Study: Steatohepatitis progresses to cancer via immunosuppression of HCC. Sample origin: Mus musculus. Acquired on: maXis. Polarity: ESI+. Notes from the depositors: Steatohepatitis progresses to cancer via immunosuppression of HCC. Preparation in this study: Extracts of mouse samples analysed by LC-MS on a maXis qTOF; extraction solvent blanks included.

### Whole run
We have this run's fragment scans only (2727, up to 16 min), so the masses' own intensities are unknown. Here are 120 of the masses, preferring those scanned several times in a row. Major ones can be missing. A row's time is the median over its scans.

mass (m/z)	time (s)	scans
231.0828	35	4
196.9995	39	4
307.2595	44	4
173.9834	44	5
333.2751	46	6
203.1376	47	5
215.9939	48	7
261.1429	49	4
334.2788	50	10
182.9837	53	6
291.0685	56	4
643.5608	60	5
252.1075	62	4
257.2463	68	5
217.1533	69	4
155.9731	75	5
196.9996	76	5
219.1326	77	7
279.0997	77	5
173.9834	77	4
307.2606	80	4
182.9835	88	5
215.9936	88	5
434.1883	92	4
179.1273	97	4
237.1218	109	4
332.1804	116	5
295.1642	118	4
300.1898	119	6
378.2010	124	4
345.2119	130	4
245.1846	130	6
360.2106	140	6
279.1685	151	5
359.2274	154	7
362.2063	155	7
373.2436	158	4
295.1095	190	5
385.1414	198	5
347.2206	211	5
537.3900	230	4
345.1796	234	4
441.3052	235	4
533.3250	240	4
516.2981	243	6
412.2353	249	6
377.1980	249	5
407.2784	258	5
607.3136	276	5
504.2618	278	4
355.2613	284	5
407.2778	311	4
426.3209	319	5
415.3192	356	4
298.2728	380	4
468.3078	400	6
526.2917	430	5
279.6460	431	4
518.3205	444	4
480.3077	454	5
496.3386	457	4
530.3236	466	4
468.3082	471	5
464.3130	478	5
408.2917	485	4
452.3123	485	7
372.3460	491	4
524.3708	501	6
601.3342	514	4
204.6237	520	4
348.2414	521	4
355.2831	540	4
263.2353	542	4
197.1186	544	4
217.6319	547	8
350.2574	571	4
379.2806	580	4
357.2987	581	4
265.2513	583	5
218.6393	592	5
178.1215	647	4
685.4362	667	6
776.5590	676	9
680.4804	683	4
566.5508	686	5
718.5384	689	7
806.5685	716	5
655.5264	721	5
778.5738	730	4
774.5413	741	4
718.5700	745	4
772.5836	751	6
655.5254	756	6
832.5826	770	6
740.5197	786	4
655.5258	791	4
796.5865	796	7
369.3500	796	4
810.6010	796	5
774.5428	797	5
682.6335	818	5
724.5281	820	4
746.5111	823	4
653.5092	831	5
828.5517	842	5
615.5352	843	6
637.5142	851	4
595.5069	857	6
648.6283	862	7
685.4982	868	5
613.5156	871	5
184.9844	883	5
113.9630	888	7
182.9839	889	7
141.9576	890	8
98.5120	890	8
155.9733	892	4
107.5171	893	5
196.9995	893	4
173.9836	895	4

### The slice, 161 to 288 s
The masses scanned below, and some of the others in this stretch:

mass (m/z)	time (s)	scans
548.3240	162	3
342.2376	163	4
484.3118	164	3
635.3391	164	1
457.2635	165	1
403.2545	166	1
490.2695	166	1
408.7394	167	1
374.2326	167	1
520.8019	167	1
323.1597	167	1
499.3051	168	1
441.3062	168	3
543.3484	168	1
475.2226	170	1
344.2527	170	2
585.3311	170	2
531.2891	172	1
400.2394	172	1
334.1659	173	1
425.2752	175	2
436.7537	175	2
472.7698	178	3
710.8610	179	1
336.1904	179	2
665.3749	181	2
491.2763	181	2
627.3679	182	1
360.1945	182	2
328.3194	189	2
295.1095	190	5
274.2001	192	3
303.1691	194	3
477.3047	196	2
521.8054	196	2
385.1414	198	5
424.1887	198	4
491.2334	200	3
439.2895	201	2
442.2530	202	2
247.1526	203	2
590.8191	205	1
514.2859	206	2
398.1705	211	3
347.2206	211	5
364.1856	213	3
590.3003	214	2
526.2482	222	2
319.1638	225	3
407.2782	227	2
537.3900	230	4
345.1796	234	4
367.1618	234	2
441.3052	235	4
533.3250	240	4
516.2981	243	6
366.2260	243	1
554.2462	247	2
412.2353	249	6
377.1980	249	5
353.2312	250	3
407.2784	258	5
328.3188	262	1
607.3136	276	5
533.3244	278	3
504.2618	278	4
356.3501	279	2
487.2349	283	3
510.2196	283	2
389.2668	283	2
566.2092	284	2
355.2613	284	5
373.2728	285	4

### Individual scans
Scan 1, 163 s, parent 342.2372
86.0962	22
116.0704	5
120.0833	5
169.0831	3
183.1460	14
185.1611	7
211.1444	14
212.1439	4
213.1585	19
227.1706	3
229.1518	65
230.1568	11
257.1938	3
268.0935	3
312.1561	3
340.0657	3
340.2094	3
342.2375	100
Tentatively diprotin A, CCC(C)C(N)C(=O)N1CCCC1C(=O)NC(C(=O)O)C(C)CC or a related isomer (C17H31N3O4, [M+H]+). Likely class: Carboxylic acids and derivatives.
Candidates for C17H31N3O4 [M+H]+, with the chance of each: diprotin A, CCC(C)C(N)C(=O)N1CCCC1C(=O)NC(C(=O)O)C(C)CC (0.15); none of these (0.85)
Peak assignments: 86.0962 C5H12N+; 116.0704 C5H10NO2+; 211.1444 C11H19N2O2+ (loss of C6H13NO2); 212.1439 C15H18N+; 213.1585 C11H21N2O2+ (loss of C6H11NO2); 229.1518 C11H21N2O3+ (loss of C6H11NO); 342.2375 C17H32N3O4+ precursor

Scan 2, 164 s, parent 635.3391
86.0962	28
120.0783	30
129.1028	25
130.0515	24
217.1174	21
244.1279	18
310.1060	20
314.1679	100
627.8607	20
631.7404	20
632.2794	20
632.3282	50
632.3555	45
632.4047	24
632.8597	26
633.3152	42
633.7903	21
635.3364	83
Tentative composition C30H47N6O9+. A better scan would help confirm this.
Peak assignments: 86.0962 C5H12N+; 129.1028 C6H13N2O+; 244.1279 C10H18N3O4+; 635.3364 C30H47N6O9+ precursor

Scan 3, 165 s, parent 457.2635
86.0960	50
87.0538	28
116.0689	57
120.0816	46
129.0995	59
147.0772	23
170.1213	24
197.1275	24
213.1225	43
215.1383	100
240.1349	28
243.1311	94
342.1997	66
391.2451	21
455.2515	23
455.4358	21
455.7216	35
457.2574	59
Small ions: 116.0689 C5H10NO2+, 87.0538 C3H7N2O+, 86.0960 C5H12N+.

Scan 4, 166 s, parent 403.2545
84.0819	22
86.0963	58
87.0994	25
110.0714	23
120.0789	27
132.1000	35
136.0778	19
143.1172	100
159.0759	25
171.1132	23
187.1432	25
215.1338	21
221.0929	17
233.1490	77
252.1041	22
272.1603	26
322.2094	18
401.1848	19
Tentative composition C18H35N4O6+.
Candidates for C18H34N4O6 [M+H]+, with the chance of each: CC(C)CC(N)C(=O)NCC(=O)NC(C(=O)NC(CC(C)C)C(=O)O)C(C)O (0.09); CCC(C)C(NC(=O)C(NC(=O)C(NC(=O)CN)C(C)CC)C(C)O)C(=O)O (in silico) (0.05); none of these (0.86)
Peak assignments: 86.0963 C5H12N+; 110.0714 C5H8N3+; 120.0789 C8H10N+; 143.1172 C7H15N2O+; 159.0759 C6H11N2O3+; 171.1132 C8H15N2O2+; 187.1432 C9H19N2O2+; 233.1490 C10H21N2O4+ (loss of C8H14N2O2); 272.1603 C12H22N3O4+ (loss of C6H13NO2); 322.2094 C17H28N3O3+

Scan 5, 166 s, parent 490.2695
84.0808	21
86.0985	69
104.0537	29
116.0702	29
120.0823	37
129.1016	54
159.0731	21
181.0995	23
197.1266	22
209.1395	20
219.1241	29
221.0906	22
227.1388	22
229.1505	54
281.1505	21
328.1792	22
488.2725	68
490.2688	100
Small ions: 116.0702 C5H10NO2+, 84.0808 C5H10N+.

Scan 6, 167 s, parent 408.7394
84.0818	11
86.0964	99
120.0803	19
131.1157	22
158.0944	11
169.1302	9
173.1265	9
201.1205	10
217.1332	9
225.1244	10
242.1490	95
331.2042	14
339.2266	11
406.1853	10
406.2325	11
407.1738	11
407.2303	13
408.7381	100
Small ions: 120.0803 C8H10N+, 86.0964 C5H12N+.

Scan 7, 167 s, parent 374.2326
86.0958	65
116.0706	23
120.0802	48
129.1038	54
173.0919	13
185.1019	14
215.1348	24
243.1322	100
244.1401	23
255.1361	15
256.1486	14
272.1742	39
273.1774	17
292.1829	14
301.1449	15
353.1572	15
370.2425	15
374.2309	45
Tentative composition C22H32NO4+. Much of the strong signal is not assigned to this ion.

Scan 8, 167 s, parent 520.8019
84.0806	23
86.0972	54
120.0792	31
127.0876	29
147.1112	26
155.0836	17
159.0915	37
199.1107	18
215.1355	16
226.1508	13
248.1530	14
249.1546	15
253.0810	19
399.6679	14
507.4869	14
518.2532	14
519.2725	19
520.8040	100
Small ions: 147.1112 C6H15N2O2+, 86.0972 C5H12N+, 84.0806 C5H10N+.

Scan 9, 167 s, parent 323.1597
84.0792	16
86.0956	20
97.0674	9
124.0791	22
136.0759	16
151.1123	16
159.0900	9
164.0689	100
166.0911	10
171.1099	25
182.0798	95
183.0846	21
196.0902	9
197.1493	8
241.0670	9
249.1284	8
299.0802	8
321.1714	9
Likely formula C16H22N2O5 ([M+H]+, ion C16H23N2O5+).
Peak assignments: 84.0792 C5H10N+; 86.0956 C5H12N+; 136.0759 C8H10NO+ (loss of C8H13NO4); 151.1123 C10H15O+ (loss of C6H8N2O4); 159.0900 C10H11N2+ (loss of C6H12O5); 164.0689 C9H10NO2+ (loss of C7H13NO3); 182.0798 C9H12NO3+ (loss of C7H11NO2)

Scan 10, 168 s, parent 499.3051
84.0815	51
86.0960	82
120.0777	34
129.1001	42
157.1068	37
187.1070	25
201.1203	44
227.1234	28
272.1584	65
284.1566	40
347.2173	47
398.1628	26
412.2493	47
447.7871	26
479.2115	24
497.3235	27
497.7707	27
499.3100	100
Small ions: 86.0960 C5H12N+, 84.0815 C5H10N+.

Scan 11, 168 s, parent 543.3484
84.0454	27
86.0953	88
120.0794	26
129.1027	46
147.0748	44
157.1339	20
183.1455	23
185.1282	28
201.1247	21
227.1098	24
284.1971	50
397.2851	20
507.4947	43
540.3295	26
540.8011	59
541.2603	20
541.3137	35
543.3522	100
Small ions: 157.1339 C8H17N2O+, 147.0748 C5H11N2O3+, 129.1027 C6H13N2O+, 86.0953 C5H12N+.

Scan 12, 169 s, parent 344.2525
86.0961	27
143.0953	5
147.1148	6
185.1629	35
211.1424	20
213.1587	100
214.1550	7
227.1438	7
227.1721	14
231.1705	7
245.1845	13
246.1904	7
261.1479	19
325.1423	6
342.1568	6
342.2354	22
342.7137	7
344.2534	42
Likely formula C17H33N3O4 ([M+H]+, ion C17H34N3O4+). A better scan would help confirm this.
Candidates for C17H33N3O4 [M+H]+, with the chance of each: Val-Ile-Ile, CCC(C)C(NC(=O)C(NC(=O)C(N)C(C)C)C(C)CC)C(=O)O (0.25); Val-Ile-Leu, CCC(C)C(NC(=O)C(N)C(C)C)C(=O)NC(CC(C)C)C(=O)O (0.05); Ile-Val-Ile, CCC(C)C(N)C(=O)NC(C(=O)NC(C(=O)O)C(C)CC)C(C)C (0.03); Ile-Val-Leu, CCC(C)C(N)C(=O)NC(C(=O)NC(CC(C)C)C(=O)O)C(C)C (0.03); Leu-Val-Ile, CCC(C)C(NC(=O)C(NC(=O)C(N)CC(C)C)C(C)C)C(=O)O (0.03); none of these (0.61)
Peak assignments: 86.0961 C5H12N+; 147.1148 C11H15+; 185.1629 C10H21N2O+ (loss of C7H13NO3); 211.1424 C11H19N2O2+ (loss of C6H15NO2); 213.1587 C11H21N2O2+ (loss of C6H13NO2); 214.1550 C10H20N3O2+ (loss of C7H14O2); 231.1705 C11H23N2O3+ (loss of C6H11NO); 245.1845 C12H25N2O3+ (loss of C5H9NO); 344.2534 C17H34N3O4+ precursor

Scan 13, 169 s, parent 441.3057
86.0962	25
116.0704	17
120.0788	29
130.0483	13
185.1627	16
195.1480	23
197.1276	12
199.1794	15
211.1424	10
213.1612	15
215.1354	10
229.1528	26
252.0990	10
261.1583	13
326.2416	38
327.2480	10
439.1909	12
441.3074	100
Likely formula C22H40N4O5 ([M+H]+, ion C22H41N4O5+). A better scan would help confirm this.
Peak assignments: 86.0962 C5H12N+; 116.0704 C5H10NO2+; 130.0483 C5H8NO3+; 185.1627 C10H21N2O+; 195.1480 C11H19N2O+; 197.1276 C10H17N2O2+; 199.1794 C11H23N2O+; 211.1424 C11H19N2O2+; 213.1612 C16H21+; 229.1528 C11H21N2O3+; 326.2416 C17H32N3O3+ (loss of C5H9NO2); 441.3074 C22H41N4O5+ precursor

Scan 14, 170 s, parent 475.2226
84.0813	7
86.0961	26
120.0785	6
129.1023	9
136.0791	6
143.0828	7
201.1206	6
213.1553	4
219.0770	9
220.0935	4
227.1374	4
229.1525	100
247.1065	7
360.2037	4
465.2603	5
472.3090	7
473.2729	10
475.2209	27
Likely formula C20H34N4O7S ([M+H]+, ion C20H35N4O7S+). A better scan would help confirm this.
Candidates for C20H34N4O7S [M+H]+, with the chance of each: CCC(C)C(NC(=O)C1CCCN1C(=O)C(CCSC)NC(=O)C(N)CC(=O)O)C(=O)O (in silico) (0.08); CSCCC(NC(=O)C(N)CC(=O)O)C(=O)N1CCCC1C(=O)NC(CC(C)C)C(=O)O (in silico) (0.03); none of these (0.89)
Peak assignments: 84.0813 C5H10N+; 86.0961 C5H12N+; 129.1023 C6H13N2O+; 136.0791 C5H14NOS+; 227.1374 C11H19N2O3+; 229.1525 C11H21N2O3+; 247.1065 C13H15N2O3+; 475.2209 C20H35N4O7S+ precursor

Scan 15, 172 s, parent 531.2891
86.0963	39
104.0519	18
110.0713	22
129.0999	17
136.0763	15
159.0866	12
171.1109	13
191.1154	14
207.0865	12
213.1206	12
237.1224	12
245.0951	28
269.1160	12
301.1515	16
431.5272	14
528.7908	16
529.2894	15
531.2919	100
Small ions: 136.0763 C8H10NO+, 86.0963 C5H12N+.

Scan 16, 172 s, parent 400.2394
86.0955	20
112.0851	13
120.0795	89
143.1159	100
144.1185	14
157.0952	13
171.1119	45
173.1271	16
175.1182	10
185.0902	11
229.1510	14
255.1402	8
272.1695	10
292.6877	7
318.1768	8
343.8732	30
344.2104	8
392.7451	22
Small ions: 86.0955 C5H12N+.

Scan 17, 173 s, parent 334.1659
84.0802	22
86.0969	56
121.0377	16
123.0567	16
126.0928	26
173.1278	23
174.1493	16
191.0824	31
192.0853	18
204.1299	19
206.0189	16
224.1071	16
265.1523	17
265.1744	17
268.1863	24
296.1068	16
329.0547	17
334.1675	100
Ion formula C15H28NO5S+; adduct and structure open. A better scan would help confirm this.

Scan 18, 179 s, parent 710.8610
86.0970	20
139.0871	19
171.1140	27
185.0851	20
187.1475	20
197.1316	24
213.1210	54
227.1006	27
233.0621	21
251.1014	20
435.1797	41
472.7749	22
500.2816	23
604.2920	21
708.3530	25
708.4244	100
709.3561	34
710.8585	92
Small ions: 139.0871 C7H11N2O+, 86.0970 C5H12N+.

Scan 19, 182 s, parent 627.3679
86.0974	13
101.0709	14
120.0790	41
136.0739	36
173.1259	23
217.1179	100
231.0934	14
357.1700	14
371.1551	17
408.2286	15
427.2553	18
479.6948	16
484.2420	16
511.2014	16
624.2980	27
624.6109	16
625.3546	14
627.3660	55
Small ions: 101.0709 C4H9N2O+, 86.0974 C5H12N+.

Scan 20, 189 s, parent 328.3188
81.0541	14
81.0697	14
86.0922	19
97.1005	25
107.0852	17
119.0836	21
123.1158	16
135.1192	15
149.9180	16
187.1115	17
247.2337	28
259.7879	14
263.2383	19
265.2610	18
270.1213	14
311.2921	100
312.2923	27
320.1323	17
Tentative composition C20H42NO2+. Much of the strong signal is not assigned to this ion.

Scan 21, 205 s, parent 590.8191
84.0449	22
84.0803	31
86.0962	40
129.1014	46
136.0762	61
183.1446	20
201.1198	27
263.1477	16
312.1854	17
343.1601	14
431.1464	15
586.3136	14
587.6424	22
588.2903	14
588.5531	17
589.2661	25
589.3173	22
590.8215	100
Small ions: 136.0762 C8H10NO+, 86.0962 C5H12N+, 84.0803 C5H10N+, 84.0449 C4H6NO+.

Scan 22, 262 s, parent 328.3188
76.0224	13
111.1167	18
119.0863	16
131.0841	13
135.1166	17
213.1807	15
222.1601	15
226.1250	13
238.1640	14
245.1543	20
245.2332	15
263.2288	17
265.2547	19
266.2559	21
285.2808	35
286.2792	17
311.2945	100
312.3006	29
Tentative composition C20H42NO2+.

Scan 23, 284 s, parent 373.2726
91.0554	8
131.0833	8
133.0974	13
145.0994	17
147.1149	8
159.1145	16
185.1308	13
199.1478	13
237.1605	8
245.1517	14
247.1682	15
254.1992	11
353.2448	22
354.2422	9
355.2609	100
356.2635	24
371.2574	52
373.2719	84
[M+H-2H2O]+ of C24H40O5: cholic acid, CC(CCC(=O)O)C1CCC2C3C(O)CC4CC(O)CCC4(C)C3CC(O)C12C, or an isomer much like it. Likely class: Steroids and steroid derivatives.
Candidates for C24H40O5 [M+H-2H2O]+, with the chance of each: cholic acid, CC(CCC(=O)O)C1CCC2C3C(O)CC4CC(O)CCC4(C)C3CC(O)C12C (0.17); CC(CCC(=O)O)C1CC2C3C(O)CC4CC(O)CCC4(C)C3CC(O)C2(C)C1 (0.05); 3alpha,12alpha,15alpha-Trihydroxy-5beta-cholan-24-oic Acid, CC(CCC(=O)O)C1CC(O)C2C3CCC4CC(O)CCC4(C)C3CC(O)C12C (0.03); 1,3,12-Trihydroxycholan-24-oic acid, CC(CCC(=O)O)C1CCC2C3CCC4CC(O)CC(O)C4(C)C3CC(O)C12C (0.03); none of these (0.72)
Peak assignments: 145.0994 C11H13+; 147.1149 C11H15+; 185.1308 C14H17+ (loss of C10H20O3); 199.1478 C15H19+ (loss of C9H18O3); 245.1517 C16H21O2+ (loss of C8H16O); 247.1682 C16H23O2+ (loss of C8H14O); 355.2609 C24H35O2+ (loss of H2O); 373.2719 C24H37O3+ precursor

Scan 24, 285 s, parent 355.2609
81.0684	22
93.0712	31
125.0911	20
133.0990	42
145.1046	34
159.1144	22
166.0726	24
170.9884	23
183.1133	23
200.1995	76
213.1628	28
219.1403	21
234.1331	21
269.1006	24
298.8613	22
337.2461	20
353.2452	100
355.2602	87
Tentative composition C24H35O2+. Possibly formed in the source.

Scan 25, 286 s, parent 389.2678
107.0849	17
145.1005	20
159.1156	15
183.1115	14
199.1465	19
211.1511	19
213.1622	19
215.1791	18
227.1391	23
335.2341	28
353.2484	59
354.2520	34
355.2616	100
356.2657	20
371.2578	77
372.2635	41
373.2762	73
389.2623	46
Ion formula C24H37O4+; adduct and structure open. Likely class: Steroids and steroid derivatives.
Peak assignments: 107.0849 C8H11+; 145.1005 C11H13+; 159.1156 C12H15+; 199.1465 C15H19+ (loss of C9H18O4); 213.1622 C16H21+ (loss of C8H16O4); 215.1791 C16H23+ (loss of C8H14O4); 335.2341 C24H31O+ (loss of 3 H2O); 353.2484 C24H33O2+ (loss of 2 H2O); 371.2578 C24H35O3+ (loss of H2O); 389.2623 C24H37O4+ precursor

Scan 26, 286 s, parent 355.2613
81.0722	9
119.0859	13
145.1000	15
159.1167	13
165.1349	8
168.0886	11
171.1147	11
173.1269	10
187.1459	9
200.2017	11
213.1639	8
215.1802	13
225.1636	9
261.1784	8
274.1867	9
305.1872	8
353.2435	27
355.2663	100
Tentative formulas, best first: C24H35O2+ 0.56. Under C24H35O2+: assigned ions: 225.1636 C17H21+, 215.1802 C16H23+, 213.1639 C16H21+, 187.1459 C14H19+, 171.1147 C13H15+, 159.1167 C12H15+, 145.1000 C11H13+, 119.0859 C9H11+.

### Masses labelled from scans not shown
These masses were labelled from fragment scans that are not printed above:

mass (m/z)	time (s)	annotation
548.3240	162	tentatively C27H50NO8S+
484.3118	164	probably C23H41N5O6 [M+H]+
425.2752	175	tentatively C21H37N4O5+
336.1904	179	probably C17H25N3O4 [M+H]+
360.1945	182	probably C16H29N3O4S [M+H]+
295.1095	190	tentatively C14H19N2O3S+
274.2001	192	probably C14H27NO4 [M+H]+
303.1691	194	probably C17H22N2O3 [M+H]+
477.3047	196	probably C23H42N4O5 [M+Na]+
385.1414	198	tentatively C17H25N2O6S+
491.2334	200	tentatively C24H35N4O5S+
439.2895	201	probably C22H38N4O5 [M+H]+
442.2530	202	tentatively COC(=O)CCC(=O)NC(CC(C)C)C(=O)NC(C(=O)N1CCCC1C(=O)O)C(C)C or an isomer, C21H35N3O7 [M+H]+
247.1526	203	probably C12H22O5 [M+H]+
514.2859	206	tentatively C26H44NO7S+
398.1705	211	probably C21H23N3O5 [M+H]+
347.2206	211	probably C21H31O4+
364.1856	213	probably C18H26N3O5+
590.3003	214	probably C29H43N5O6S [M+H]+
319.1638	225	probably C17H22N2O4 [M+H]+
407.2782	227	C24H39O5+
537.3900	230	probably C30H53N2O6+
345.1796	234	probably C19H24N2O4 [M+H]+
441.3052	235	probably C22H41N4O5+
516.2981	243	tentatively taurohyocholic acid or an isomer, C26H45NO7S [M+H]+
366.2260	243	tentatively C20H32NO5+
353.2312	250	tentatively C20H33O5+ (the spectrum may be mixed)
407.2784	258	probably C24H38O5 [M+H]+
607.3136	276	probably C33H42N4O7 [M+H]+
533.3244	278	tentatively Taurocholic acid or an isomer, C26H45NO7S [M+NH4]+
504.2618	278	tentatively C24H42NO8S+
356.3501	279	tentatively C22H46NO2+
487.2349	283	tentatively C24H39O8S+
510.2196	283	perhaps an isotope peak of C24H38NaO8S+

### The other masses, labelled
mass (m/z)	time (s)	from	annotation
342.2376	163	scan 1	tentatively diprotin A or an isomer, C17H31N3O4 [M+H]+
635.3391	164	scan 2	tentatively C30H47N6O9+
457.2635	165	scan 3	unknown
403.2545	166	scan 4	tentatively C18H35N4O6+
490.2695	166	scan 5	unknown
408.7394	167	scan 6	unknown
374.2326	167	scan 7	tentatively C22H32NO4+ (the spectrum may be mixed)
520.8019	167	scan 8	unknown
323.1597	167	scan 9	probably C16H22N2O5 [M+H]+
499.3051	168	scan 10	unknown
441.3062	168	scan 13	probably C22H40N4O5 [M+H]+
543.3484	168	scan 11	unknown
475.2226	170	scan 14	probably C20H34N4O7S [M+H]+
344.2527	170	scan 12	probably C17H33N3O4 [M+H]+
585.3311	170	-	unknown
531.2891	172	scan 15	unknown
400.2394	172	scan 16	unknown
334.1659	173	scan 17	probably C15H28NO5S+
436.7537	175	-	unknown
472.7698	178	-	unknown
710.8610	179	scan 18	unknown
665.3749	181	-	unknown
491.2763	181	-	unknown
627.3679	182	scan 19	unknown
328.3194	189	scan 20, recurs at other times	tentatively C20H42NO2+ (the spectrum may be mixed) (perhaps background, or a peak's tail)
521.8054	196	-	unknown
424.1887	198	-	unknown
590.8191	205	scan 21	unknown
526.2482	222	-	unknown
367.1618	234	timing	probably [M+Na]+ of the molecule that gives 345.1796 (C19H24N2O4)
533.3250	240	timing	probably [M+NH4]+ of the molecule that gives 516.2981 (tentatively taurohyocholic acid or an isomer)
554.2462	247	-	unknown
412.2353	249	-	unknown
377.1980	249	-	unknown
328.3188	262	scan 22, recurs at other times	tentatively C20H42NO2+ (perhaps background, or a peak's tail)
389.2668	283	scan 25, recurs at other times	C24H37O4+ (perhaps background, or a peak's tail)
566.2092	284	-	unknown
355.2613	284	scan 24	tentatively C24H35O2+
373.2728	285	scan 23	cholic acid or an isomer, C24H40O5 [M+H-2H2O]+

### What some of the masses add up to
- At 234 s, 2 masses probably come from one molecule, C19H24N2O4: 345.1796 [M+H]+ and 367.1618 [M+Na]+.
- At 243 s, 2 masses probably come from one molecule, tentatively taurohyocholic acid or an isomer (C26H45NO7S): 516.2981 [M+H]+ and 533.3250 [M+NH4]+.